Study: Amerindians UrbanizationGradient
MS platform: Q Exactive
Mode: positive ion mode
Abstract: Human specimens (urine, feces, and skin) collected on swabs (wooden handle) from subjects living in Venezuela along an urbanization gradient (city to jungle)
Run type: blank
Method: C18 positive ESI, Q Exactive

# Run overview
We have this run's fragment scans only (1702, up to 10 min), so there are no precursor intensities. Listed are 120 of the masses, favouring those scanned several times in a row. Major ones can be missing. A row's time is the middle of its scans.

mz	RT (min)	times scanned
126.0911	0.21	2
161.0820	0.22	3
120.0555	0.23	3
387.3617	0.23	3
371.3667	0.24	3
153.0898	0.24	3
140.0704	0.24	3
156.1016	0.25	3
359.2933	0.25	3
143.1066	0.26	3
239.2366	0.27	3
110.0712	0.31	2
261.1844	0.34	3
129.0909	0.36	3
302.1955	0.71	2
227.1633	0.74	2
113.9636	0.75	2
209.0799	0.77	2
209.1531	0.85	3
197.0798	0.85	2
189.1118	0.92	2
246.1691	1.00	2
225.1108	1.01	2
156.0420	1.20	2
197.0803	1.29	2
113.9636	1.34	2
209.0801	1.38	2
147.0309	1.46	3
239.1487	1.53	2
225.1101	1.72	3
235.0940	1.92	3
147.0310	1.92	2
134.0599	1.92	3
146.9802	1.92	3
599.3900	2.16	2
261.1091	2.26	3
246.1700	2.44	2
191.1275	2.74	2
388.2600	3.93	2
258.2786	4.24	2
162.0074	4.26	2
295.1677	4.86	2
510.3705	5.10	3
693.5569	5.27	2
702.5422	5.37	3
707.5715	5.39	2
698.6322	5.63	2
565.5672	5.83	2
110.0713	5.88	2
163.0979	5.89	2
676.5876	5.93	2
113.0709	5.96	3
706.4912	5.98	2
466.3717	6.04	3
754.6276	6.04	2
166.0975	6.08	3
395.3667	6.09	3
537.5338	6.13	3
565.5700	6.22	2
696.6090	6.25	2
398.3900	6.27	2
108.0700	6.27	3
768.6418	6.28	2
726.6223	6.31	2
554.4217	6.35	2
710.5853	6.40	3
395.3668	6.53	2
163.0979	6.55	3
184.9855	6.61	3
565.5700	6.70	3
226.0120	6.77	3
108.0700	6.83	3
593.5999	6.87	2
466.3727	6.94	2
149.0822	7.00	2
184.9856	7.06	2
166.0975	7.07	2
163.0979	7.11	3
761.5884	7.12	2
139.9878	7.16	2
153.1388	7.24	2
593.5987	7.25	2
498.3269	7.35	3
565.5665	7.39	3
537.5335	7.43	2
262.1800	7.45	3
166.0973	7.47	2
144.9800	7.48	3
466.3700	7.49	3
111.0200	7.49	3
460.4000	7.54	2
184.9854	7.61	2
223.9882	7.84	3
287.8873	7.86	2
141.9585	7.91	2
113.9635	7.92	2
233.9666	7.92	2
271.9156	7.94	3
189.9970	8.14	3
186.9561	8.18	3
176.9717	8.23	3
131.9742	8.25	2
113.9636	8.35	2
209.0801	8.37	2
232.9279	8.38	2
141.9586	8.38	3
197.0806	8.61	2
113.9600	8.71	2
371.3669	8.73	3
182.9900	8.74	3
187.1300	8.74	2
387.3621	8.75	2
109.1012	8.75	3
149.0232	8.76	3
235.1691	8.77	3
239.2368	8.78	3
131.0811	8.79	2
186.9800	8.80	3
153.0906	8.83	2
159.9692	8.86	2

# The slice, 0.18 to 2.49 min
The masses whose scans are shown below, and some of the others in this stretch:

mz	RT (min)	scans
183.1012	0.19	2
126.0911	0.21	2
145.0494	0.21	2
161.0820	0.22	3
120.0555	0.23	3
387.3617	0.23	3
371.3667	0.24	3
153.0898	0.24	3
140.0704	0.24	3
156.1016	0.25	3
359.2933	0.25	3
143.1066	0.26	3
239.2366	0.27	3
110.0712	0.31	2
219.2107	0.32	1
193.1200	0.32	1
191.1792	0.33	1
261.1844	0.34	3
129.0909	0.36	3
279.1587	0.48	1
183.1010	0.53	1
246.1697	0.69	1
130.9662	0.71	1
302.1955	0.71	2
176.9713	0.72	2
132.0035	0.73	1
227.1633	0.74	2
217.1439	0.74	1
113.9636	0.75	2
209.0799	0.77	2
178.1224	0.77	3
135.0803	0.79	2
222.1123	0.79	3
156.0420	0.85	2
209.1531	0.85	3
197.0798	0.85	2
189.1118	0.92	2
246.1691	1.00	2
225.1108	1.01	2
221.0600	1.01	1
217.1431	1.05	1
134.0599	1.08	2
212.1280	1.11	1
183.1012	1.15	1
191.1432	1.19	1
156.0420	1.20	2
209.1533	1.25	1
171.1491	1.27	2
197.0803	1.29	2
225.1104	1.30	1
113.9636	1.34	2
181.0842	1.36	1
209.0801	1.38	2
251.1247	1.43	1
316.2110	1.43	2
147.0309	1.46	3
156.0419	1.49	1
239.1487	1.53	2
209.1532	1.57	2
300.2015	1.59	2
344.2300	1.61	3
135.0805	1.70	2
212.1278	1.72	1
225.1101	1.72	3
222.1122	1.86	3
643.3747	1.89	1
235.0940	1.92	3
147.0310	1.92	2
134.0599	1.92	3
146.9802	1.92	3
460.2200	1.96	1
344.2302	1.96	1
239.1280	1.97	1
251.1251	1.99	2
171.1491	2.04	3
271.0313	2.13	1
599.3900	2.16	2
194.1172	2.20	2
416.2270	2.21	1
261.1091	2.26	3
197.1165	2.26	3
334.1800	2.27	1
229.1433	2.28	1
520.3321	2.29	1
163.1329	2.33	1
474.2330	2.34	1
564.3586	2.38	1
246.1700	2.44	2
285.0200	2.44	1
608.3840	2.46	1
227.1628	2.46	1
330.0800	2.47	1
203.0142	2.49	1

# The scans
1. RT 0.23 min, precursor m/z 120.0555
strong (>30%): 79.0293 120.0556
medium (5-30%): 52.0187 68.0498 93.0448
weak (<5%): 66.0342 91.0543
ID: Composition C6H6N3+; not identified further.
Assigned peaks:
52.0187: C3H2N+ (loss of C3H4N2)
66.0342: C4H4N+ (loss of C2H2N2)
79.0293: C4H3N2+ (loss of C2H3N)
93.0448: C5H5N2+ (loss of HCN)
120.0556: precursor

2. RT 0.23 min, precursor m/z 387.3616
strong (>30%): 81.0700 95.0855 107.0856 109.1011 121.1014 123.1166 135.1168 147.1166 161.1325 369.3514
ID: Ion C27H47O+, likely [M+H]+ of C27H46O; structure open. Class: Steroids and steroid derivatives.
Assigned peaks:
81.0700: C6H9+
95.0855: C7H11+
107.0856: C8H11+
109.1011: C8H13+
121.1014: C9H13+
123.1166: C9H15+
135.1168: C10H15+
147.1166: C11H15+
161.1325: C12H17+
369.3514: C27H45+ (loss of H2O)
Candidates for C27H46O [M+H]+, with the chance of each:
17% Cholestan-3-One, CC(C)CCCC(C)C1CCC2C3CCC4CC(=O)CCC4(C)C3CCC12C
5% CC(C)CCCC(C)C1CCC2C3CCC4CC(O)CCC45CC35CCC12C
78% none of these

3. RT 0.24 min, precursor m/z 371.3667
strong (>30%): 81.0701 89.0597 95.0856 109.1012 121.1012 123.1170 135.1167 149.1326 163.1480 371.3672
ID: Composition C27H47+; not identified further. Class: Steroids and steroid derivatives.
Assigned peaks:
81.0701: C6H9+
95.0856: C7H11+
109.1012: C8H13+
121.1012: C9H13+
123.1170: C9H15+
135.1167: C10H15+
149.1326: C11H17+
163.1480: C12H19+
371.3672: precursor

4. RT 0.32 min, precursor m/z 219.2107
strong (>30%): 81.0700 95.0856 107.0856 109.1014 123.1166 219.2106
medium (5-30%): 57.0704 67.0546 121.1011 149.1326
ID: Composition C16H27+; not identified further.
Assigned peaks:
57.0704: C4H9+
67.0546: C5H7+
81.0700: C6H9+
95.0856: C7H11+
107.0856: C8H11+
109.1014: C8H13+
121.1011: C9H13+ (loss of C7H14)
123.1166: C9H15+ (loss of C7H12)
149.1326: C11H17+ (loss of C5H10)
219.2106: precursor

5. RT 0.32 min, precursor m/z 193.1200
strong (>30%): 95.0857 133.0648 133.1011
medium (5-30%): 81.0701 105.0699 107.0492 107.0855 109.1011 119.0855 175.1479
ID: Composition C12H17O2+; not identified further.
Assigned peaks:
81.0701: C6H9+
95.0857: C7H11+ (loss of C5H6O2)
105.0699: C8H9+ (loss of C4H8O2)
107.0492: C7H7O+ (loss of C5H10O)
107.0855: C8H11+ (loss of C4H6O2)
109.1011: C8H13+ (loss of C4H4O2)
119.0855: C9H11+ (loss of C3H6O2)
133.0648: C9H9O+ (loss of C3H8O)
133.1011: C10H13+ (loss of C2H4O2)

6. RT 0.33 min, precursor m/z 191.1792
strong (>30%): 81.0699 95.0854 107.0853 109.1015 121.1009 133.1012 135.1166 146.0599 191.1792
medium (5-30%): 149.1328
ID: Composition C14H23+; not identified further.
Assigned peaks:
81.0699: C6H9+
95.0854: C7H11+ (loss of C7H12)
107.0853: C8H11+ (loss of C6H12)
109.1015: C8H13+ (loss of C6H10)
121.1009: C9H13+ (loss of C5H10)
133.1012: C10H13+ (loss of C4H10)
135.1166: C10H15+ (loss of C4H8)
149.1328: C11H17+ (loss of C3H6)
191.1792: precursor

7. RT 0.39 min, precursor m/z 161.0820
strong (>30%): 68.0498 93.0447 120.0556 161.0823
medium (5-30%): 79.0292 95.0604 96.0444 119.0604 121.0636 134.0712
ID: Composition C8H9N4+; not identified further.
Assigned peaks:
68.0498: C4H6N+ (loss of C4H3N3)
79.0292: C4H3N2+ (loss of C4H6N2)
93.0447: C5H5N2+ (loss of C3H4N2)
95.0604: C5H7N2+ (loss of C3H2N2)
119.0604: C7H7N2+ (loss of CH2N2)
120.0556: C6H6N3+ (loss of C2H3N)
121.0636: C6H7N3+•
134.0712: C7H8N3+ (loss of HCN)
161.0823: precursor

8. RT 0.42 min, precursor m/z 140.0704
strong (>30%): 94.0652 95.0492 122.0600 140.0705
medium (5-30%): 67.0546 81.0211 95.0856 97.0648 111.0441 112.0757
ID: Composition C7H10NO2+; not identified further.
Assigned peaks:
67.0546: C5H7+ (loss of C2H3NO2)
81.0211: C4H3NO+•
94.0652: C6H8N+ (loss of CH2O2)
95.0492: C6H7O+ (loss of CH3NO)
97.0648: C6H9O+ (loss of HNCO)
111.0441: C6H7O2+ (loss of CH3N)
112.0757: C6H10NO+ (loss of CO)
122.0600: C7H8NO+ (loss of H2O)
140.0705: precursor

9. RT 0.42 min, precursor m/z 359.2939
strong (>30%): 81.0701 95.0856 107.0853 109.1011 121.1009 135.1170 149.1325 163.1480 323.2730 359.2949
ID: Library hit: Lithocholic acid; C24H40O3; [M+H-H2O]+; CC(CCC(=O)O)C1CCC2C3CCC4CC(O)CCC4(C)C3CCC12C. Regioisomers cannot be ruled out by MS2. Belongs to Lipids and lipid-like molecules > Steroids and steroid derivatives.
Assigned peaks:
81.0701: C6H9+
95.0856: C7H11+
107.0853: C8H11+
109.1011: C8H13+
121.1009: C9H13+
135.1170: C10H15+
149.1325: C11H17+
163.1480: C12H19+
359.2949: precursor

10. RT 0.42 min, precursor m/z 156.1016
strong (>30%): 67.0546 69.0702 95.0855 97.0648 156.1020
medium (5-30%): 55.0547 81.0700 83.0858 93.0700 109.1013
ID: Composition C8H14NO2+; not identified further.
Assigned peaks:
55.0547: C4H7+
67.0546: C5H7+ (loss of C3H7NO2)
69.0702: C5H9+ (loss of C3H5NO2)
81.0700: C6H9+ (loss of C2H5NO2)
83.0858: C6H11+ (loss of C2H3NO2)
93.0700: C7H9+ (loss of CH5NO2)
95.0855: C7H11+ (loss of CH3NO2)
97.0648: C6H9O+ (loss of C2H5NO)
156.1020: precursor

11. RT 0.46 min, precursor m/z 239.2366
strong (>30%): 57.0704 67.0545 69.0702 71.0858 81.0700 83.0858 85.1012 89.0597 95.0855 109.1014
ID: Composition C16H31O+; not identified further. Class: Fatty Acyls.
Assigned peaks:
57.0704: C4H9+
67.0545: C5H7+
69.0702: C5H9+
71.0858: C5H11+
81.0700: C6H9+
83.0858: C6H11+
85.1012: C6H13+
95.0855: C7H11+
109.1014: C8H13+

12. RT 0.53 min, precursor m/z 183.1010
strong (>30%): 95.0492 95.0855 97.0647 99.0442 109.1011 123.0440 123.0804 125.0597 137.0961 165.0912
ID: Composition C10H15O3+; not identified further.
Assigned peaks:
95.0492: C6H7O+ (loss of C4H8O2)
95.0855: C7H11+ (loss of C3H4O3)
97.0647: C6H9O+ (loss of C4H6O2)
99.0442: C5H7O2+ (loss of C5H8O)
109.1011: C8H13+ (loss of C2H2O3)
123.0440: C7H7O2+ (loss of C3H8O)
123.0804: C8H11O+ (loss of C2H4O2)
125.0597: C7H9O2+ (loss of C3H6O)
137.0961: C9H13O+ (loss of CH2O2)
165.0912: C10H13O2+ (loss of H2O)

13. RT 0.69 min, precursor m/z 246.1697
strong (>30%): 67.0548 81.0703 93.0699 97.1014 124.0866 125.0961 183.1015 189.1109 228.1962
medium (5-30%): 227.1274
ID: Composition C12H24NO4+; not identified further.
Assigned peaks:
67.0548: C5H7+
81.0703: C6H9+
93.0699: C7H9+
97.1014: C7H13+
125.0961: C8H13O+
183.1015: C10H15O3+

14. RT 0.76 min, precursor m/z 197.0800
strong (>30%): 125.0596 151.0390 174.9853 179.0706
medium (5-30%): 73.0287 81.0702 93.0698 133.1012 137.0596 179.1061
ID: Ion C10H13O4+, likely [M+H]+ of C10H12O4; structure open. Class: Organooxygen compounds.
Assigned peaks:
73.0287: C3H5O2+
81.0702: C6H9+
93.0698: C7H9+
125.0596: C7H9O2+ (loss of C3H4O2)
137.0596: C8H9O2+ (loss of C2H4O2)
151.0390: C8H7O3+ (loss of C2H6O)
179.0706: C10H11O3+ (loss of H2O)
Candidates for C10H12O4 [M+H]+, with the chance of each:
10% beta-Hydroxypropiovanillone, COc1cc(C(=O)CCO)ccc1O
90% none of these

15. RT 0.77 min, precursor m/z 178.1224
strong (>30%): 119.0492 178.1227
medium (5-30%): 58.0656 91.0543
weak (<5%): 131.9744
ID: Composition C11H16NO+; not identified further. Possibly formed in the source.
Assigned peaks:
58.0656: C3H8N+
91.0543: C7H7+ (loss of C4H9NO)
119.0492: C8H7O+ (loss of C3H9N)
178.1227: precursor

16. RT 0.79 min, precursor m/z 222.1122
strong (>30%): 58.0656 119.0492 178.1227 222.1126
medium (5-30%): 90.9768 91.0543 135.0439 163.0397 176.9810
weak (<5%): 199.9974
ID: Composition C12H16NO3+; not identified further.
Assigned peaks:
58.0656: C3H8N+
91.0543: C7H7+
119.0492: C8H7O+
135.0439: C8H7O2+ (loss of C4H9NO)
163.0397: C9H7O3+ (loss of C3H9N)
178.1227: C11H16NO+ (loss of CO2)
222.1126: precursor
Candidates for C12H16NO3 [M]+, with the chance of each:
10% C[N+](C)(C)CC(=O)c1ccc(C(=O)O)cc1 (in silico)
10% C[N+](C)(C)C(C(=O)O)C(=O)c1ccccc1 (in silico)
80% none of these

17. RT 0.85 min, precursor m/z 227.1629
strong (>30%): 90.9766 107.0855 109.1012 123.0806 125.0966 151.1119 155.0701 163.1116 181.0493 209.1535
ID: Ion C13H23O3+, likely [M+H]+ of C13H22O3; structure open.
Assigned peaks:
107.0855: C8H11+
109.1012: C8H13+
123.0806: C8H11O+
125.0966: C8H13O+
151.1119: C10H15O+ (loss of C3H8O2)
155.0701: C8H11O3+ (loss of C5H12)
163.1116: C11H15O+
209.1535: C13H21O2+ (loss of H2O)

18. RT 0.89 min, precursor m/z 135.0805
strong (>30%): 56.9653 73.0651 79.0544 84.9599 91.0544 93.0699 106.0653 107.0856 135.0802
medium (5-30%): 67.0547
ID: Composition C9H11O+; not identified further.
Assigned peaks:
67.0547: C5H7+ (loss of C4H4O)
79.0544: C6H7+ (loss of C3H4O)
91.0544: C7H7+ (loss of C2H4O)
93.0699: C7H9+ (loss of C2H2O)
107.0856: C8H11+ (loss of CO)
135.0802: precursor

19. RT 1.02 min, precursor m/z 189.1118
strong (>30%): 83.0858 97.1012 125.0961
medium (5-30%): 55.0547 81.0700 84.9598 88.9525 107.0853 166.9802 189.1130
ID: Ion C9H17O4+, likely [M+H]+ of C9H16O4; structure open. Class: Fatty Acyls.
Assigned peaks:
55.0547: C4H7+
81.0700: C6H9+
83.0858: C6H11+
97.1012: C7H13+ (loss of C2H4O4)
107.0853: C8H11+
125.0961: C8H13O+ (loss of CH2O2 + H2O)
189.1130: precursor
Candidates for C9H16O4 [M+H]+, with the chance of each:
25% Azelaic acid, O=C(O)CCCCCCCC(=O)O
3% 3-ethylheptanedioic acid, CCC(CCCC(=O)O)CC(=O)O
3% 3,4-dimethylheptanedioic acid, CC(CCC(=O)O)C(C)CC(=O)O
69% none of these

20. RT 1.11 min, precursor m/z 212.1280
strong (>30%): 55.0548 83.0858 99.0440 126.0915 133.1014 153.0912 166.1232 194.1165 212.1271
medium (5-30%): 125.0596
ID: Composition C11H18NO3+; not identified further.
Assigned peaks:
55.0548: C4H7+
83.0858: C6H11+
99.0440: C5H7O2+
125.0596: C7H9O2+ (loss of C4H9NO)
126.0915: C7H12NO+ (loss of C4H6O2)
133.1014: C10H13+ (loss of CH5NO3)
153.0912: C9H13O2+ (loss of C2H5NO)
166.1232: C10H16NO+ (loss of CH2O2)
194.1165: C11H16NO2+ (loss of H2O)
212.1271: precursor

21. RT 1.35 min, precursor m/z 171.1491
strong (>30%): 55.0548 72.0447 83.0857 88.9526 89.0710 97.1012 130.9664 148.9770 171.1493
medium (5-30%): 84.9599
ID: Composition C9H19N2O+; not identified further.
Assigned peaks:
55.0548: C4H7+
72.0447: C3H6NO+ (loss of C6H13N)
83.0857: C6H11+ (loss of C3H8N2O)
89.0710: C3H9N2O+ (loss of C6H10)
97.1012: C7H13+ (loss of C2H6N2O)
171.1493: precursor
Candidates for C9H18N2O [M+H]+, with the chance of each:
36% 3-Cyclohexyl-1,1-dimethylurea, CN(C)C(=O)NC1CCCCC1
64% none of these

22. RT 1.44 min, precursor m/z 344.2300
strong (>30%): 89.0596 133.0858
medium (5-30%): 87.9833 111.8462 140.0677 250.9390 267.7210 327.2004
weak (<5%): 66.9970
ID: C14H30O8, seen as [M+NH4]+; assigned to heptaethylene glycol, OCCOCCOCCOCCOCCOCCOCCO. Class: Organooxygen compounds.
Assigned peaks:
89.0596: C4H9O2+ (piece *CCOCCO)
133.0858: C6H13O3+ (piece *CCOCCOCCO)
327.2004: C14H31O8+ (loss of NH3)
Candidates for C14H30O8 [M+NH4]+, with the chance of each:
93% heptaethylene glycol, OCCOCCOCCOCCOCCOCCOCCO
7% none of these

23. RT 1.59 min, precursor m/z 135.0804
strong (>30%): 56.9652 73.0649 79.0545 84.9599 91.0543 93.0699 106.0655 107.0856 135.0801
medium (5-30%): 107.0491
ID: Composition C9H11O+; not identified further.
Assigned peaks:
79.0545: C6H7+ (loss of C3H4O)
91.0543: C7H7+ (loss of C2H4O)
93.0699: C7H9+ (loss of C2H2O)
107.0491: C7H7O+ (loss of C2H4)
107.0856: C8H11+ (loss of CO)
135.0801: precursor

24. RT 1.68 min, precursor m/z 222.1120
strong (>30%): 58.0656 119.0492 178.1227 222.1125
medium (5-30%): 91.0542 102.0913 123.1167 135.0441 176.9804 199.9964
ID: Composition C12H16NO3+; not identified further.
Assigned peaks:
58.0656: C3H8N+
91.0542: C7H7+
102.0913: C5H12NO+
119.0492: C8H7O+
123.1167: C9H15+ (loss of C3HNO3)
135.0441: C8H7O2+ (loss of C4H9NO)
178.1227: C11H16NO+ (loss of CO2)
222.1125: precursor
Candidates for C12H16NO3 [M]+, with the chance of each:
10% C[N+](C)(C)CC(=O)c1ccc(C(=O)O)cc1 (in silico)
10% C[N+](C)(C)C(C(=O)O)C(=O)c1ccccc1 (in silico)
80% none of these

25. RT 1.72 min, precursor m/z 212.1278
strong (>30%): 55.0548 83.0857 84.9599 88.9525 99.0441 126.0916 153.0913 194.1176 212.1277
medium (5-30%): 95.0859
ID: Composition C11H18NO3+; not identified further.
Assigned peaks:
55.0548: C4H7+
83.0857: C6H11+
95.0859: C7H11+
99.0441: C5H7O2+
126.0916: C7H12NO+ (loss of C4H6O2)
153.0913: C9H13O2+ (loss of C2H5NO)
194.1176: C11H16NO2+ (loss of H2O)
212.1277: precursor

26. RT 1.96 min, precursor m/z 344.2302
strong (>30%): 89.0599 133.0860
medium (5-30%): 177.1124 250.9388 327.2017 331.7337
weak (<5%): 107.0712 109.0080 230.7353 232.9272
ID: C14H30O8, seen as [M+NH4]+; assigned to heptaethylene glycol, OCCOCCOCCOCCOCCOCCOCCO. Class: Organooxygen compounds.
Assigned peaks:
89.0599: C4H9O2+ (piece *CCOCCO)
107.0712: C4H11O3+ (piece *OCCOCCO)
133.0860: C6H13O3+ (piece *CCOCCOCCO)
177.1124: C8H17O4+ (piece *CCOCCOCCOCCO)
327.2017: C14H31O8+ (loss of NH3)
Candidates for C14H30O8 [M+NH4]+, with the chance of each:
94% heptaethylene glycol, OCCOCCOCCOCCOCCOCCOCCO
6% none of these

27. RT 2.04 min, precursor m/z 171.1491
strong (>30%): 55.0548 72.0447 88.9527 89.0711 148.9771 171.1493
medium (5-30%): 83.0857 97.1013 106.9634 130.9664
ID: Composition C9H19N2O+; not identified further.
Assigned peaks:
55.0548: C4H7+
72.0447: C3H6NO+ (loss of C6H13N)
83.0857: C6H11+ (loss of C3H8N2O)
89.0711: C3H9N2O+ (loss of C6H10)
97.1013: C7H13+ (loss of C2H6N2O)
171.1493: precursor
Candidates for C9H18N2O [M+H]+, with the chance of each:
37% 3-Cyclohexyl-1,1-dimethylurea, CN(C)C(=O)NC1CCCCC1
63% none of these

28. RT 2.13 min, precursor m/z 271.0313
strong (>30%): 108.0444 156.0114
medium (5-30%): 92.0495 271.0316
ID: C9H10N4O2S2, seen as [M+H]+. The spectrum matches sulfamethizole, Cc1nnc(NS(=O)(=O)c2ccc(N)cc2)s1 (MSI level 2). Compound class: Benzene and substituted derivatives.
Assigned peaks:
92.0495: C6H6N+ (piece *c1ccc(N)cc1)
108.0444: C6H6NO+
156.0114: C6H6NO2S+ (piece *S(=O)(=O)c1ccc(N)cc1)
271.0316: precursor

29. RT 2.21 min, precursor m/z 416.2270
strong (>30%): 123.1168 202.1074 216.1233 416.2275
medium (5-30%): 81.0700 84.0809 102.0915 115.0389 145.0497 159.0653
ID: Ion C20H34NO8+, likely [M+H]+ of C20H33NO8; structure open.
Assigned peaks:
81.0700: C6H9+
84.0809: C5H10N+
102.0915: C5H12NO+
115.0389: C5H7O3+
123.1168: C9H15+
145.0497: C6H9O4+
159.0653: C7H11O4+
202.1074: C9H16NO4+
216.1233: C10H18NO4+
416.2275: precursor

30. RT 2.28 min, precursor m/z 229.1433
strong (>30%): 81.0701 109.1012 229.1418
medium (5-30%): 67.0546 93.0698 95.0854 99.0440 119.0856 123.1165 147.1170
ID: Ion C12H21O4+, likely [M+H]+ of C12H20O4; structure open.
Assigned peaks:
67.0546: C5H7+
81.0701: C6H9+
93.0698: C7H9+
95.0854: C7H11+
99.0440: C5H7O2+
109.1012: C8H13+
119.0856: C9H11+
123.1165: C9H15+
147.1170: C11H15+
229.1418: precursor

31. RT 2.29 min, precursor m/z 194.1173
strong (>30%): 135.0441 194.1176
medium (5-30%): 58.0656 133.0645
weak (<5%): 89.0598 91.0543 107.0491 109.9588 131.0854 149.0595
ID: Composition C11H16NO2+; not identified further.
Assigned peaks:
58.0656: C3H8N+
91.0543: C7H7+
107.0491: C7H7O+ (loss of C4H9NO)
131.0854: C10H11+ (loss of CH5NO2)
133.0645: C9H9O+ (loss of C2H7NO)
135.0441: C8H7O2+ (loss of C3H9N)
149.0595: C9H9O2+ (loss of C2H7N)
194.1176: precursor
Candidates for C11H16NO2 [M]+, with the chance of each:
15% (4-carboxyphenyl)methyl-trimethylazanium, C[N+](C)(C)Cc1ccc(C(=O)O)cc1
85% none of these

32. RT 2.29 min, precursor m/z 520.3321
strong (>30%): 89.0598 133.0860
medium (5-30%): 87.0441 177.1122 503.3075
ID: [M+NH4]+, C22H46O12, OCCOCCOCCOCCOCCOCCOCCOCCOCCOCCOCCO, undecaethylene glycol [level 2]. (Organic oxygen compounds / Organooxygen compounds).
Assigned peaks:
87.0441: C4H7O2+
89.0598: C4H9O2+ (piece *CCOCCO)
133.0860: C6H13O3+ (piece *CCOCCOCCO)
177.1122: C8H17O4+ (piece *CCOCCOCCOCCO)
503.3075: C22H47O12+ (loss of NH3)

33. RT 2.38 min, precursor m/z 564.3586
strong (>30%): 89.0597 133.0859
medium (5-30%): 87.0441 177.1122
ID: Neutral formula C24H50O13 ([M+NH4]+); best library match dodecaethylene glycol, SMILES OCCOCCOCCOCCOCCOCCOCCOCCOCCOCCOCCOCCO. Compound class: Organic oxygen compounds > Organooxygen compounds.
Assigned peaks:
87.0441: C4H7O2+
89.0597: C4H9O2+ (piece *CCOCCO)
133.0859: C6H13O3+ (piece *CCOCCOCCO)
177.1122: C8H17O4+ (piece *CCOCCOCCOCCO)

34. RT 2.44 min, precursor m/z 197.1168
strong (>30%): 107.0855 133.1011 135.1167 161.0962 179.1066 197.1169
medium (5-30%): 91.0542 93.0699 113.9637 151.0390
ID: [M+H]+ of Loliolide (C11H16O3); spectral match. CC1(C)CC(O)CC2(C)OC(=O)C=C12. Class: Organoheterocyclic compounds / Benzofurans.
Assigned peaks:
91.0542: C7H7+
93.0699: C7H9+
107.0855: C8H11+ (loss of C3H6O3)
133.1011: C10H13+ (loss of CH2O2 + H2O)
135.1167: C10H15+ (loss of CH2O3)
161.0962: C11H13O+ (loss of 2 H2O)
179.1066: C11H15O2+ (loss of H2O)
197.1169: precursor

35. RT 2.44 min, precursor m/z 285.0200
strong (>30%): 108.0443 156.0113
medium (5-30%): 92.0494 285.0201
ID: Level 2: Sulfachloropyridazine | C10H9ClN4O2S | [M+H]+ | c1cc(NS(=O)(=O)c2ccc(N)cc2)nnc1Cl Could also be Sulfaclozine (Nc1ccc(S(=O)(=O)Nc2cncc(Cl)n2)cc1). Class: Benzenoids > Benzene and substituted derivatives.
Assigned peaks:
92.0494: C6H6N+
108.0443: C6H6NO+
156.0113: C6H6NO2S+
285.0201: precursor

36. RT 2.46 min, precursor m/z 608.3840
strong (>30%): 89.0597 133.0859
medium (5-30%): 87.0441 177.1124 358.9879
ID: C26H54O14, seen as [M+NH4]+; assigned to HO-PEG13-OH, OCCOCCOCCOCCOCCOCCOCCOCCOCCOCCOCCOCCOCCO. Class: Organooxygen compounds.
Assigned peaks:
87.0441: C4H7O2+
89.0597: C4H9O2+ (piece *CCOCCO)
133.0859: C6H13O3+ (piece *CCOCCOCCO)
177.1124: C8H17O4+ (piece *CCOCCOCCOCCO)
Candidates for C26H54O14 [M+NH4]+, with the chance of each:
97% HO-PEG13-OH, OCCOCCOCCOCCOCCOCCOCCOCCOCCOCCOCCOCCOCCO
3% none of these

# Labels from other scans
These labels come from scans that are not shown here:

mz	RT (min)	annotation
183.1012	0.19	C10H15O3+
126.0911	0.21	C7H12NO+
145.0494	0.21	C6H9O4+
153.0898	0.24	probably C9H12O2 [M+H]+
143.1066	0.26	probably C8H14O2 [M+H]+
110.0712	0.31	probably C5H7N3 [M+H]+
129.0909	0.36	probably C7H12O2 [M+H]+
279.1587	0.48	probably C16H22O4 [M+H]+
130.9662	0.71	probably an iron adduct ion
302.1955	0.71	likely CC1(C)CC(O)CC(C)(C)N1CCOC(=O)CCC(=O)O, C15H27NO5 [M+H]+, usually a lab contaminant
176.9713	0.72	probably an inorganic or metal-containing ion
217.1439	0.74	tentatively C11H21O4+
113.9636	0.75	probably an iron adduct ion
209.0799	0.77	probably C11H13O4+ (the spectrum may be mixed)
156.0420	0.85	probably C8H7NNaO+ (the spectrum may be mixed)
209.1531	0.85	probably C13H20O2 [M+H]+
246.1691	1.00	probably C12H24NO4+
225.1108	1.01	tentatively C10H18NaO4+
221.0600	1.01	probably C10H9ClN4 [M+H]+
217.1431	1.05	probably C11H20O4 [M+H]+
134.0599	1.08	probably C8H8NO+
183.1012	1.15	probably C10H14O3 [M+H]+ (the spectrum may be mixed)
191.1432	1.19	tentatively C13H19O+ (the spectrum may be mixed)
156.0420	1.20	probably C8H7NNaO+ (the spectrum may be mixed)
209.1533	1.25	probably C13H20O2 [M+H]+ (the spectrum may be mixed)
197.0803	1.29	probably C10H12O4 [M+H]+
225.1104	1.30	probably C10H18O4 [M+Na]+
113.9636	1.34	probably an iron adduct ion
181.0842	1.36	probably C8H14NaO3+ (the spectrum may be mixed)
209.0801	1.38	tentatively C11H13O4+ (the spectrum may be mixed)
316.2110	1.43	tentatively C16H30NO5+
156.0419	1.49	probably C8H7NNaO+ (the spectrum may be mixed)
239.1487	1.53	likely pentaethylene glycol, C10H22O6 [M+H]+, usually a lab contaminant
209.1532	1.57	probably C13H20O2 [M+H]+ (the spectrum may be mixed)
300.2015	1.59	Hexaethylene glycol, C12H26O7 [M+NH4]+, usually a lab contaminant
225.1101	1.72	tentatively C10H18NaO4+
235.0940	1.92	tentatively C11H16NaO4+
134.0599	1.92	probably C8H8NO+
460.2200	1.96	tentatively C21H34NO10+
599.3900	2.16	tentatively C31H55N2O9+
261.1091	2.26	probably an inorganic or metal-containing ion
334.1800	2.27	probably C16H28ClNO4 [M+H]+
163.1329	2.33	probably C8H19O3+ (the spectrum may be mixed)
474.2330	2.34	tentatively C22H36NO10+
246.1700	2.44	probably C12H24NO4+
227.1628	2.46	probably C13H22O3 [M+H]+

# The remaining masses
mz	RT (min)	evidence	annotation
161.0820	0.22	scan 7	C8H9N4+
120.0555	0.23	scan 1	C6H6N3+
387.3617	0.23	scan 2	probably C27H46O [M+H]+
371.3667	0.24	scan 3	C27H47+
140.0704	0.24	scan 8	C7H10NO2+
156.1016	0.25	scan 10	C8H14NO2+
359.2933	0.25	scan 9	putatively Lithocholic acid, C24H40O3 [M+H-H2O]+
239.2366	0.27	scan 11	C16H31O+
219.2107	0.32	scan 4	C16H27+
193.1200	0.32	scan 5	C12H17O2+
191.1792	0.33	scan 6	C14H23+
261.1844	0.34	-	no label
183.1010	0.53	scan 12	C10H15O3+
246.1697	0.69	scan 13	C12H24NO4+
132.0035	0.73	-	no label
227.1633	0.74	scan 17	probably C13H22O3 [M+H]+
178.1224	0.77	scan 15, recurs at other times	C11H16NO+ (perhaps background, or a peak's tail)
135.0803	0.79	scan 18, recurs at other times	C9H11O+ (perhaps background, or a peak's tail)
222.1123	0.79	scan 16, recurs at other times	C12H16NO3+ (perhaps background, or a peak's tail)
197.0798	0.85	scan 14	probably C10H12O4 [M+H]+
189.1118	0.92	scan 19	probably C9H16O4 [M+H]+
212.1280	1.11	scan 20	C11H18NO3+
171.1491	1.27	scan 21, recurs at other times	C9H19N2O+ (perhaps background, or a peak's tail)
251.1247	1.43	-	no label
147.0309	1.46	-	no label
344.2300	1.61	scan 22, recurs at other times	heptaethylene glycol, C14H30O8 [M+NH4]+, usually a lab contaminant (perhaps background, or a peak's tail)
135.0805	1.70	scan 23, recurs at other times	C9H11O+ (perhaps background, or a peak's tail)
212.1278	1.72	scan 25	C11H18NO3+
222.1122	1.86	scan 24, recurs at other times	C12H16NO3+ (perhaps background, or a peak's tail)
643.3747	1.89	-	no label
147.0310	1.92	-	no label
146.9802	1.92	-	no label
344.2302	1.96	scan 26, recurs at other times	heptaethylene glycol, C14H30O8 [M+NH4]+, usually a lab contaminant (perhaps background, or a peak's tail)
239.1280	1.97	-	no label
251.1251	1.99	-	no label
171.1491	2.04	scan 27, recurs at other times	C9H19N2O+ (perhaps background, or a peak's tail)
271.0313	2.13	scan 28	putatively sulfamethizole, C9H10N4O2S2 [M+H]+, often an added standard
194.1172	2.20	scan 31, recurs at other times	C11H16NO2+ (perhaps background, or a peak's tail)
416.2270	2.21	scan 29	probably C20H33NO8 [M+H]+
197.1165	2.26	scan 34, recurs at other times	putatively Loliolide, C11H16O3 [M+H]+ (perhaps background, or a peak's tail)
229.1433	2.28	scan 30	probably C12H20O4 [M+H]+
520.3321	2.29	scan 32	putatively undecaethylene glycol, C22H46O12 [M+NH4]+, usually a lab contaminant
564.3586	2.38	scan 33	putatively dodecaethylene glycol, C24H50O13 [M+NH4]+, usually a lab contaminant
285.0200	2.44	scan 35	putatively Sulfachloropyridazine or an isomer, C10H9ClN4O2S [M+H]+, often an added standard
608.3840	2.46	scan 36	HO-PEG13-OH, C26H54O14 [M+NH4]+, usually a lab contaminant
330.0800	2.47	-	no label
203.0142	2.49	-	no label